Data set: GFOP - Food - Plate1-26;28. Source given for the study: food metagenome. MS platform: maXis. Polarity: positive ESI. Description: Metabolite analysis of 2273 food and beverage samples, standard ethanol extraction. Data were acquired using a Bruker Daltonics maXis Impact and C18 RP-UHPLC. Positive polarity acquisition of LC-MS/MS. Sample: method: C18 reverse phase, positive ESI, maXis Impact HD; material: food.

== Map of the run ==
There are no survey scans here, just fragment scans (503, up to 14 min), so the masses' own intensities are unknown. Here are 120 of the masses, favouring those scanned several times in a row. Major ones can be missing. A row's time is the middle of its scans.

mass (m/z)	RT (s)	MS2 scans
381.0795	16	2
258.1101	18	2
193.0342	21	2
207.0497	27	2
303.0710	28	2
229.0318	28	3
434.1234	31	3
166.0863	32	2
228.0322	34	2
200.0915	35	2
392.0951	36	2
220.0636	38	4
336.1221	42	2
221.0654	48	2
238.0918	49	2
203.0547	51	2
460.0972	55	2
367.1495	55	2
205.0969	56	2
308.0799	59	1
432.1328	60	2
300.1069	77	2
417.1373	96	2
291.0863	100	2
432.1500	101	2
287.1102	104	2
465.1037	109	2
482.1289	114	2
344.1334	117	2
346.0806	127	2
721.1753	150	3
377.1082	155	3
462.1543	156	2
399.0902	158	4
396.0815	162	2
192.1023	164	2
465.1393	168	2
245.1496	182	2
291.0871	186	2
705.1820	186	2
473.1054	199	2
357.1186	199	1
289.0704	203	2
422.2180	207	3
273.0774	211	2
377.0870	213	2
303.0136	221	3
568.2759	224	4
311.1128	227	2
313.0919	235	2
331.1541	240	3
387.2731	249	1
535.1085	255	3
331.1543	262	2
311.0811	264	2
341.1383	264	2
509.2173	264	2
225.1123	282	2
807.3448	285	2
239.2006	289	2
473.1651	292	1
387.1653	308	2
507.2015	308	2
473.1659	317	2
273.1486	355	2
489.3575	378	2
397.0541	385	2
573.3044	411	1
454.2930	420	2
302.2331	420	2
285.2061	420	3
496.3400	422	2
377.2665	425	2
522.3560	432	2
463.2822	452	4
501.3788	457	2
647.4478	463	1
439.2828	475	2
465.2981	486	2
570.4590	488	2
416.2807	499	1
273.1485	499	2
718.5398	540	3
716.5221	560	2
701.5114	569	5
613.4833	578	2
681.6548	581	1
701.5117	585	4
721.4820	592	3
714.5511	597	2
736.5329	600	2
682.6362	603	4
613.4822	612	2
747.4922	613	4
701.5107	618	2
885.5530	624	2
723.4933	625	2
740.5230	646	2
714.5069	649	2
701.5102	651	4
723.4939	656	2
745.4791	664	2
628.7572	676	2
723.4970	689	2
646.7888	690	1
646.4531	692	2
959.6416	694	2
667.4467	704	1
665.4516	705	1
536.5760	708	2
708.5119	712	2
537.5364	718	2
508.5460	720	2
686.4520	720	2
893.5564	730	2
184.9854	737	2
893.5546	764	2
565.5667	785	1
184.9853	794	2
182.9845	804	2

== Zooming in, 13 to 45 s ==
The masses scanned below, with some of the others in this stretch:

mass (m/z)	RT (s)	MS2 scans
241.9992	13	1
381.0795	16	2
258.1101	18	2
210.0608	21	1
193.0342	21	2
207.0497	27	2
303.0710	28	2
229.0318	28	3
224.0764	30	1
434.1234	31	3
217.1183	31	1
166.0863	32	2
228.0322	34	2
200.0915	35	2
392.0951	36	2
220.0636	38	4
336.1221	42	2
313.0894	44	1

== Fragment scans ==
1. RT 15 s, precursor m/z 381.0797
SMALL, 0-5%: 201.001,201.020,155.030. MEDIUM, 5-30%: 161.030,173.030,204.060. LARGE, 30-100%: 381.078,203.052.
Ion formula C15H18NaO10+; adduct and structure open. A better scan would help confirm this.
Assigned peaks: 201.001 C5H6NaO7+; 203.052 C6H12NaO6+; 381.078 precursor

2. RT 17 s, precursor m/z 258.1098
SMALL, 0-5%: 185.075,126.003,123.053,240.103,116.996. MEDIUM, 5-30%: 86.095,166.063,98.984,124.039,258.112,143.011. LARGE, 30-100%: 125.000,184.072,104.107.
Neutral formula C8H20NO6P ([M+H]+); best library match Glycero-3-phosphocholine, SMILES C[N+](C)(C)CCOP(=O)([O-])OCC(O)CO.
Assigned peaks: 86.095 C5H12N+; 98.984 H4O4P+; 104.107 C5H14NO+ choline; 125.000 C2H6O4P+; 166.063 C5H13NO3P+ from *P(=O)([O-])OCC[N+](C)(C)C; 258.112 precursor

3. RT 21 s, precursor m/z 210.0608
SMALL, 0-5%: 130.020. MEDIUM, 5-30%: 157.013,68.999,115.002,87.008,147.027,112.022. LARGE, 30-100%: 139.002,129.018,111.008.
[M+NH4]+ of C6H8O7, probably Citric acid, O=C(O)CC(O)(CC(=O)O)C(=O)O.
Assigned peaks: 87.008 C3H3O3+; 111.008 C5H3O3+; 115.002 C4H3O4+; 129.018 C5H5O4+; 157.013 C6H5O5+ (2 H2O + NH3 lost)
Structure candidates for C6H8O7 [M+NH4]+, most likely first: 79% Citric acid, O=C(O)CC(O)(CC(=O)O)C(=O)O; 21% other

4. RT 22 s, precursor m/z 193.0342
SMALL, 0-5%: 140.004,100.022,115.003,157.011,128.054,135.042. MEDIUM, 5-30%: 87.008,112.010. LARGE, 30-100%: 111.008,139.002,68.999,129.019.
Appears at about the same time as scan 3, and together they fit one molecule, C6H8O7, as [M+NH4]+ there and [M+H]+ here. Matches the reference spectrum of Citric acid. Formula C6H8O7, ion [M+H]+, structure O=C(O)CC(O)(CC(=O)O)C(=O)O.
Assigned peaks: 87.008 C3H3O3+; 111.008 C5H3O3+; 115.003 C4H3O4+ (C2H6O3 lost); 129.019 C5H5O4+ (CH2O2 + H2O lost)

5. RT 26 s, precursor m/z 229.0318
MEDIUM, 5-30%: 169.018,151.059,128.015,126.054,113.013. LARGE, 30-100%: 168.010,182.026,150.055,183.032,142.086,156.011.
Ion formula C7H10NaO7+; adduct and structure open. This ion alone may not settle the call. Much of the strong signal is not assigned to this ion.

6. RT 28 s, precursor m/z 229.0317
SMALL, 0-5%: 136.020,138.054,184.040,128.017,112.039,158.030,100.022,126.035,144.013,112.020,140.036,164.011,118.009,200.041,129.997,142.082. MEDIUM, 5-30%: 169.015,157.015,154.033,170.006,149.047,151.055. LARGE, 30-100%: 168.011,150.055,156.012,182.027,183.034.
Ion formula C7H10NaO7+; adduct and structure open. This ion alone may not settle the call. Much of the strong signal is not assigned to this ion.

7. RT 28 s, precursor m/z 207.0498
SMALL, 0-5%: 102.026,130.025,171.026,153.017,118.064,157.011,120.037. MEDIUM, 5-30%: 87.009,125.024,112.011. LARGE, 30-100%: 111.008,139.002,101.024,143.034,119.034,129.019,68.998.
Ion C7H11O7+, likely [M+H]+ of C7H10O7; structure open. Likely class: Carboxylic acids and derivatives.
Assigned peaks: 101.024 C4H5O3+; 111.008 C5H3O3+; 119.034 C4H7O4+ (C3H4O3 lost); 125.024 C6H5O3+; 143.034 C6H7O4+ (CH2O2 + H2O lost)
Structure candidates for C7H10O7 [M+H]+, most likely first: 37% 2-hydroxy-2-(2-methoxy-2-oxoethyl)butanedioic acid, COC(=O)CC(O)(CC(=O)O)C(=O)O; 6% 3-Hydroxy-3-(methoxycarbonyl)pentanedioic acid, COC(=O)C(O)(CC(=O)O)CC(=O)O; 57% other

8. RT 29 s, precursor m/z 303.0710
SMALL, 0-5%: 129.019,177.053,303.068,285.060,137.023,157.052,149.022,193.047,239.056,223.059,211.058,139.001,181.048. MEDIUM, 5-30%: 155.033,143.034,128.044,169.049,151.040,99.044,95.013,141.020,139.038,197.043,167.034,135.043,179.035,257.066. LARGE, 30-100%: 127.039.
Ion formula probably C12H15O9+.
Assigned peaks: 95.013 C5H3O2+; 99.044 C5H7O2+; 127.039 C6H7O3+; 135.043 C8H7O2+; 137.023 C7H5O3+; 139.038 C7H7O3+; 143.034 C6H7O4+; 155.033 C7H7O4+; 167.034 C8H7O4+; 169.049 C8H9O4+; 179.035 C9H7O4+; 257.066 C11H13O7+ (CH2O2 lost); 285.060 C12H13O8+ (H2O lost); 303.068 precursor
Structure candidates for C12H14O9 [M+H]+, most likely first: 20% O=C(O)C1OC(Oc2cc(O)cc(O)c2)C(O)C(O)C1O; 80% other

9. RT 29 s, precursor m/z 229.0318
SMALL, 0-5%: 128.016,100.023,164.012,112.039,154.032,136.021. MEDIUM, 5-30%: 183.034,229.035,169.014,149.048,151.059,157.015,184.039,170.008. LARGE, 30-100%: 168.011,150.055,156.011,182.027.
Comes out with scan 7, and together they fit one molecule, C7H10O7, as [M+H]+ there and [M+Na]+ here. That would make the ion C7H10NaO7+.

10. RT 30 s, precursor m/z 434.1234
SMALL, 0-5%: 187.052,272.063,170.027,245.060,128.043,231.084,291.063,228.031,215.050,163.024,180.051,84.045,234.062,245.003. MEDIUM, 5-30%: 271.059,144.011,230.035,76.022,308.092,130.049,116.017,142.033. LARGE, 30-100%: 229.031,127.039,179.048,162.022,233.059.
Ion C16H24N3O9S+, likely [M+H]+ of C16H23N3O9S; structure open.
Assigned peaks: 76.022 C2H6NS+; 116.017 C4H6NOS+; 127.039 C6H7O3+; 130.049 C5H8NO3+; 144.011 C5H6NO2S+; 162.022 C5H8NO3S+; 229.031 C13H9O2S+; 308.092 C10H18N3O6S+

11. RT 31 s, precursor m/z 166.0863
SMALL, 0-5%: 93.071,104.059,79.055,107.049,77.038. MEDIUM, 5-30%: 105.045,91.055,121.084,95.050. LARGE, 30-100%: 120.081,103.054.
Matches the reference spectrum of Phenylalanine. Formula C9H11NO2, ion [M+H]+, structure NC(Cc1ccccc1)C(=O)O.
Assigned peaks: 79.055 C6H7+ from *c1ccccc1; 91.055 C7H7+ benzyl/tropylium; 93.071 C7H9+ from *Cc1ccccc1; 95.050 C6H7O+ (C3H5NO lost); 103.054 C8H7+ (CH5NO2 lost); 120.081 C8H10N+ phenylalanine immonium

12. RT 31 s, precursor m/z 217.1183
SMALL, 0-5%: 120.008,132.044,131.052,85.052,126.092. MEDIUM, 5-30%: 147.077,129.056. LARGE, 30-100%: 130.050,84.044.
Tentatively butyrylglutamine, CCCC(=O)NC(CCC(N)=O)C(=O)O or a related isomer (C9H16N2O4, [M+H]+). Likely class: Carboxylic acids and derivatives.
Assigned peaks: 84.044 C4H6NO+; 130.050 C5H8NO3+ (C4H9NO lost); 147.077 C5H11N2O3+ (C4H6O lost)
Structure candidates for C9H16N2O4 [M+H]+, most likely first: 18% butyrylglutamine, CCCC(=O)NC(CCC(N)=O)C(=O)O; 82% other

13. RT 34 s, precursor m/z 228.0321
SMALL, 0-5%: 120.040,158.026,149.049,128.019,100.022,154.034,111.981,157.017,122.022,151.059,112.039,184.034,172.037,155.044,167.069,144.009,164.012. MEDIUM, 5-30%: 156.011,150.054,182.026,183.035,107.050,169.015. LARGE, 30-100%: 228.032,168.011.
Ion formula probably C9H10NO4S+. This spectrum alone may not be enough to confirm it.
Assigned peaks: 100.022 C4H6NS+; 107.050 C7H7O+; 156.011 C6H6NO2S+ (C3H4O2 lost); 158.026 C6H8NO2S+ (C3H2O2 lost); 168.011 C7H6NO2S+ (C2H4O2 lost); 183.035 C8H9NO2S+•; 228.032 precursor
Structure candidates for C9H9NO4S [M+H]+, most likely first: 13% O=C(O)C1CSc2cc(O)c(O)cc2N1 (in silico); 87% other

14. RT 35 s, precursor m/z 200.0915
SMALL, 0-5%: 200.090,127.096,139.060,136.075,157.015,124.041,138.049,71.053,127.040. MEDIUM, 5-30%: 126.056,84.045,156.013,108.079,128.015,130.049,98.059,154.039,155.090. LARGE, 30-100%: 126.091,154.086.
Ion formula C9H14NO4+; adduct and structure open. A better scan would help confirm this.
Assigned peaks: 98.059 C5H8NO+; 126.056 C6H8NO2+ (C3H6O2 lost); 126.091 C7H12NO+ (C2H2O3 lost); 130.049 C5H8NO3+ (C4H6O lost); 154.086 C8H12NO2+ (CH2O2 lost); 200.090 precursor

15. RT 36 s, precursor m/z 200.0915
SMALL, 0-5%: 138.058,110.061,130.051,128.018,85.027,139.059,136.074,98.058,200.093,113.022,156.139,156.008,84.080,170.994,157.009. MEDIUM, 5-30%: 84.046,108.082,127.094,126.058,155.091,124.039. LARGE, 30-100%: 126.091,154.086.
Ion formula C9H14NO4+; adduct and structure open. A better scan would help confirm this.
Assigned peaks: 108.082 C7H10N+ (C2H4O4 lost); 110.061 C6H8NO+ (C3H6O3 lost); 124.039 C6H6NO2+ (C3H8O2 lost); 126.091 C7H12NO+ (C2H2O3 lost); 154.086 C8H12NO2+ (CH2O2 lost); 200.093 precursor

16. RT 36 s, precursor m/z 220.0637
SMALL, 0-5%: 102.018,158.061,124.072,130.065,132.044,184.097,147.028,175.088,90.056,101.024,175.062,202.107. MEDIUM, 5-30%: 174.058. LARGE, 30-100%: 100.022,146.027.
Ion C8H14NO4S+, likely [M+H]+ of C8H13NO4S; structure open.
Assigned peaks: 100.022 C4H6NS+; 102.018 C3H4NO3+; 146.027 C5H8NO2S+ (C3H6O2 lost); 174.058 C7H12NO2S+ (CH2O2 lost)
Structure candidates for C8H13NO4S [M+H]+, most likely first: 18% 5-ethoxycarbonylthiomorpholine-3-carboxylic acid, CCOC(=O)C1CSCC(C(=O)O)N1; 82% other

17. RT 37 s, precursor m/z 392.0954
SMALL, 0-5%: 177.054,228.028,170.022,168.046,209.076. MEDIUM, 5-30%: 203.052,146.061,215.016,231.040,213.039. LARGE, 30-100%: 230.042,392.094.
Ion C16H19NNaO9+, likely [M+Na]+ of C16H19NO9; structure open.
Assigned peaks: 146.061 C9H8NO+; 177.054 C10H9O3+; 203.052 C6H12NaO6+; 213.039 C9H9O6+; 215.016 C6H8NaO7+; 228.028 C10H7NNaO4+; 230.042 C10H9NNaO4+; 392.094 precursor
Structure candidates for C16H19NO9 [M+Na]+, most likely first: 16% O=C(O)CC1(OC2OC(CO)C(O)C(O)C2O)C(=O)Nc2ccccc21; 84% other

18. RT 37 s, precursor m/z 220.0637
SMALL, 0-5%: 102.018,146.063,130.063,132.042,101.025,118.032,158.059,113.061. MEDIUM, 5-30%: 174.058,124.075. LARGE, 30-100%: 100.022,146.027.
Ion C8H14NO4S+, likely [M+H]+ of C8H13NO4S; structure open.
Assigned peaks: 100.022 C4H6NS+; 102.018 C3H4NO3+; 124.075 C7H10NO+ (CH4O3S lost); 146.027 C5H8NO2S+ (C3H6O2 lost); 146.063 C6H12NOS+ (C2H2O3 lost); 174.058 C7H12NO2S+ (CH2O2 lost)
Structure candidates for C8H13NO4S [M+H]+, most likely first: 18% 5-ethoxycarbonylthiomorpholine-3-carboxylic acid, CCOC(=O)C1CSCC(C(=O)O)N1; 82% other

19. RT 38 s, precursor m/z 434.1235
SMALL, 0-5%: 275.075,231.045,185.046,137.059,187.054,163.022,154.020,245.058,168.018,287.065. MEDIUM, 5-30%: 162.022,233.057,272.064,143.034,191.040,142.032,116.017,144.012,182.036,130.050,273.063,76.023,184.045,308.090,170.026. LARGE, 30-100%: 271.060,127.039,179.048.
Ion C16H24N3O9S+, likely [M+H]+ of C16H23N3O9S; structure open. Likely class: Carboxylic acids and derivatives. A better scan would help confirm this.
Assigned peaks: 116.017 C4H6NOS+; 127.039 C6H7O3+; 130.050 C5H8NO3+; 142.032 C6H8NOS+; 143.034 C6H7O4+; 144.012 C5H6NO2S+; 162.022 C5H8NO3S+; 179.048 C5H11N2O3S+; 184.045 C4H10NO7+; 308.090 C10H18N3O6S+

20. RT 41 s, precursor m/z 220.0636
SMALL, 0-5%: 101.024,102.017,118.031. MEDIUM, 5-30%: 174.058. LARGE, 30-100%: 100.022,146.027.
Ion C8H14NO4S+, likely [M+H]+ of C8H13NO4S; structure open. Likely class: Carboxylic acids and derivatives.
Assigned peaks: 100.022 C4H6NS+; 146.027 C5H8NO2S+ (C3H6O2 lost); 174.058 C7H12NO2S+ (CH2O2 lost)
Structure candidates for C8H13NO4S [M+H]+, most likely first: 18% 5-ethoxycarbonylthiomorpholine-3-carboxylic acid, CCOC(=O)C1CSCC(C(=O)O)N1; 82% other

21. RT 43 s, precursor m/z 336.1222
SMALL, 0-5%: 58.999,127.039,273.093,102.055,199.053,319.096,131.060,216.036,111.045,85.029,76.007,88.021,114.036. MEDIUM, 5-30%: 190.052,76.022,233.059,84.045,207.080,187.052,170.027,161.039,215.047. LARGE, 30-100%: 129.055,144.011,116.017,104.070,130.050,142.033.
[M+H]+ of C12H21N3O6S; probably Glutathione ethyl ester, CCOC(=O)CNC(=O)C(CS)NC(=O)CCC(N)C(=O)O or a near isomer.
Assigned peaks: 76.022 C2H6NS+; 84.045 C4H6NO+; 104.070 C4H10NO2+; 116.017 C4H6NOS+; 129.055 C6H9O3+; 130.050 C5H8NO3+; 144.011 C5H6NO2S+; 161.039 C5H9N2O2S+; 170.027 C7H8NO2S+; 190.052 C7H12NO3S+; 207.080 C7H15N2O3S+; 233.059 C8H13N2O4S+

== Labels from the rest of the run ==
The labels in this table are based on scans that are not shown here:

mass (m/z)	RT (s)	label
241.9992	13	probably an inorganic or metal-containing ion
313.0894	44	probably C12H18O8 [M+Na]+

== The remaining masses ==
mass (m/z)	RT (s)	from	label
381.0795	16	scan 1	probably C15H18NaO10+
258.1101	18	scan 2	putatively Glycero-3-phosphocholine, C8H20NO6P [M+H]+
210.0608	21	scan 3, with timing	probably [M+NH4]+ of the molecule that gives 193.0342 (putatively Citric acid)
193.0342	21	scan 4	putatively Citric acid, C6H8O7 [M+H]+
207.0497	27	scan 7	probably C7H10O7 [M+H]+
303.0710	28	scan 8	tentatively C12H15O9+
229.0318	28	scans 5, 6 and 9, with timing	probably [M+Na]+ of the molecule that gives 207.0497 (C7H10O7)
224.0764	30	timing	probably [M+NH4]+ of the molecule that gives 207.0497 (C7H10O7)
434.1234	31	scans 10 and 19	probably C16H23N3O9S [M+H]+
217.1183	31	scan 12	tentatively butyrylglutamine or an isomer, C9H16N2O4 [M+H]+
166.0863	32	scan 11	putatively Phenylalanine, C9H11NO2 [M+H]+
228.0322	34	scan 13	tentatively C9H10NO4S+
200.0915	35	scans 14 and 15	probably C9H14NO4+
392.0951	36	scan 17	probably C16H19NO9 [M+Na]+
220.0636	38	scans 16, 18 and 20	probably C8H13NO4S [M+H]+
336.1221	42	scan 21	likely Glutathione ethyl ester or an isomer, C12H21N3O6S [M+H]+

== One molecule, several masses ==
- At 21 s, 2 masses probably come from one molecule, putatively Citric acid (C6H8O7): 193.0342 [M+H]+ and 210.0608 [M+NH4]+.
- At 27 s, 3 masses probably come from one molecule, C7H10O7: 207.0497 [M+H]+, 229.0318 [M+Na]+ and 224.0764 [M+NH4]+.